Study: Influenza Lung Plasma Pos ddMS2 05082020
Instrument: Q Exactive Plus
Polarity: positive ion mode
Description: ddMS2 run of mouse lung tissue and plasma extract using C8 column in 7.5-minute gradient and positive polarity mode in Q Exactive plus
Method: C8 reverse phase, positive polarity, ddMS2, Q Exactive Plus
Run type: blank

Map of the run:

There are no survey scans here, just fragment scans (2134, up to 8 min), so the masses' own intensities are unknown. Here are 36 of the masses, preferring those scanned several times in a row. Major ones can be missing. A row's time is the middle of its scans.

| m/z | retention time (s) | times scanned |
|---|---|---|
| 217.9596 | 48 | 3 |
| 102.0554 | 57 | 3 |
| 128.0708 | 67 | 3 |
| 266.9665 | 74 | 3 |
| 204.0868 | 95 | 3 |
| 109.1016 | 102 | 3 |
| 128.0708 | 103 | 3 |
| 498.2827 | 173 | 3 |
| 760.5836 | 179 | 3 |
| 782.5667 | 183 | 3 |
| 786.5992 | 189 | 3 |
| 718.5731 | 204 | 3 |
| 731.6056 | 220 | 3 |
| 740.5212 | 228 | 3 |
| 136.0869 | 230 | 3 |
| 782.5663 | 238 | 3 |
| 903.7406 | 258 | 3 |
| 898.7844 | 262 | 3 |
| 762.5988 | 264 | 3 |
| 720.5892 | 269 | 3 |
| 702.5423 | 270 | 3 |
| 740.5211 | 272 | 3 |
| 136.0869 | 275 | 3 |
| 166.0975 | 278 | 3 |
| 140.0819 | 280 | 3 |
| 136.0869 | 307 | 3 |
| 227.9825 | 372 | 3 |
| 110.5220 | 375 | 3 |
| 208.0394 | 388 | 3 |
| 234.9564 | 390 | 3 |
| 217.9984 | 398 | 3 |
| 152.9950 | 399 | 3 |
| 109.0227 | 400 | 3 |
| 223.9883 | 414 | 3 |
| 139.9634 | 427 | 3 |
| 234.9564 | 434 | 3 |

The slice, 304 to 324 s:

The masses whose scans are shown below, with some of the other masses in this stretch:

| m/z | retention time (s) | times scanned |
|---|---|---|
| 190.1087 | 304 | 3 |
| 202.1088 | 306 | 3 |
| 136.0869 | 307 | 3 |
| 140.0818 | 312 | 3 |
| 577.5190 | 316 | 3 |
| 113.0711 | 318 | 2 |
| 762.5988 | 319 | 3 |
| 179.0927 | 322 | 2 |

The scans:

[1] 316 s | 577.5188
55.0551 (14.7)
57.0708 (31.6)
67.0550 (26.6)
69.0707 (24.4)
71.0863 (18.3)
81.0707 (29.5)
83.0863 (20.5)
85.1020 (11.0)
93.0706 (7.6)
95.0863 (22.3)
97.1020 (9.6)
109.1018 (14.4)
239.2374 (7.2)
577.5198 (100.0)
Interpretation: Best ion formula, uncertain: C37H69O4+.
Assigned peaks:
- 577.5198 C37H69O4+ precursor
- 239.2374 C16H31O+
- 109.1018 C8H13+
- 97.1020 C7H13+
- 95.0863 C7H11+
- 93.0706 C7H9+
- 85.1020 C6H13+
- 83.0863 C6H11+
- 81.0707 C6H9+
- 71.0863 C5H11+
- 69.0707 C5H9+
- 67.0550 C5H7+
- 57.0708 C4H9+
- 55.0551 C4H7+

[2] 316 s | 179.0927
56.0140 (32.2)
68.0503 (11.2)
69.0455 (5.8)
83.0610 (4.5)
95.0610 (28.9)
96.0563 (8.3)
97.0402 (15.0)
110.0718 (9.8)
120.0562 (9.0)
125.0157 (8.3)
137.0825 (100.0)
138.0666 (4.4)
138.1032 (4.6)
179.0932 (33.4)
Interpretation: Composition C8H11N4O+; not identified further. Class: Azoles.
Assigned peaks:
- 179.0932 C8H11N4O+ precursor
- 138.0666 C6H8N3O+ (loss of C2H3N)
- 137.0825 C6H9N4+ (loss of C2H2O)
- 120.0562 C6H6N3+ (loss of C2H5NO)
- 110.0718 C5H8N3+ (loss of C3H3NO)
- 97.0402 C4H5N2O+ (loss of C4H6N2)
- 96.0563 C4H6N3+ (loss of C4H5NO)
- 95.0610 C5H7N2+ (loss of C3H4N2O)
- 83.0610 C4H7N2+ (loss of C4H4N2O)
- 69.0455 C3H5N2+ (loss of C5H6N2O)
- 68.0503 C4H6N+ (loss of C4H5N3O)
- 56.0140 C2H2NO+ (loss of C6H9N3)

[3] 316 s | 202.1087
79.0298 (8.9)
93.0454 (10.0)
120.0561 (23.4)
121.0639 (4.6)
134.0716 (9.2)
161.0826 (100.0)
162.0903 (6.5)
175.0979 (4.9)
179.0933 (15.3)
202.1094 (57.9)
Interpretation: Composition C10H12N5+; not identified further.
Assigned peaks:
- 202.1094 C10H12N5+ precursor
- 175.0979 C9H11N4+ (loss of HCN)
- 161.0826 C8H9N4+ (loss of C2H3N)
- 134.0716 C7H8N3+ (loss of C3H4N2)
- 120.0561 C6H6N3+ (loss of C4H6N2)
- 93.0454 C5H5N2+ (loss of C5H7N3)
- 79.0298 C4H3N2+ (loss of C6H9N3)

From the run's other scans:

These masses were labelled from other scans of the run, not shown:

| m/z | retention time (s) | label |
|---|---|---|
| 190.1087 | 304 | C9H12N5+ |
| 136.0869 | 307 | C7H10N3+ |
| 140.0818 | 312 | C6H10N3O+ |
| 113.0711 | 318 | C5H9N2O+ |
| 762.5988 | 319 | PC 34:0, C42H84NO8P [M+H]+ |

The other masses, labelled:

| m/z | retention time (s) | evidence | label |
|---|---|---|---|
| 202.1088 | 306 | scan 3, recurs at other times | C10H12N5+ (perhaps background, or a peak's tail) |
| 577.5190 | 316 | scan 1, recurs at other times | tentatively C37H69O4+ (perhaps background, or a peak's tail) |
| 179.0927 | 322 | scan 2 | C8H11N4O+ |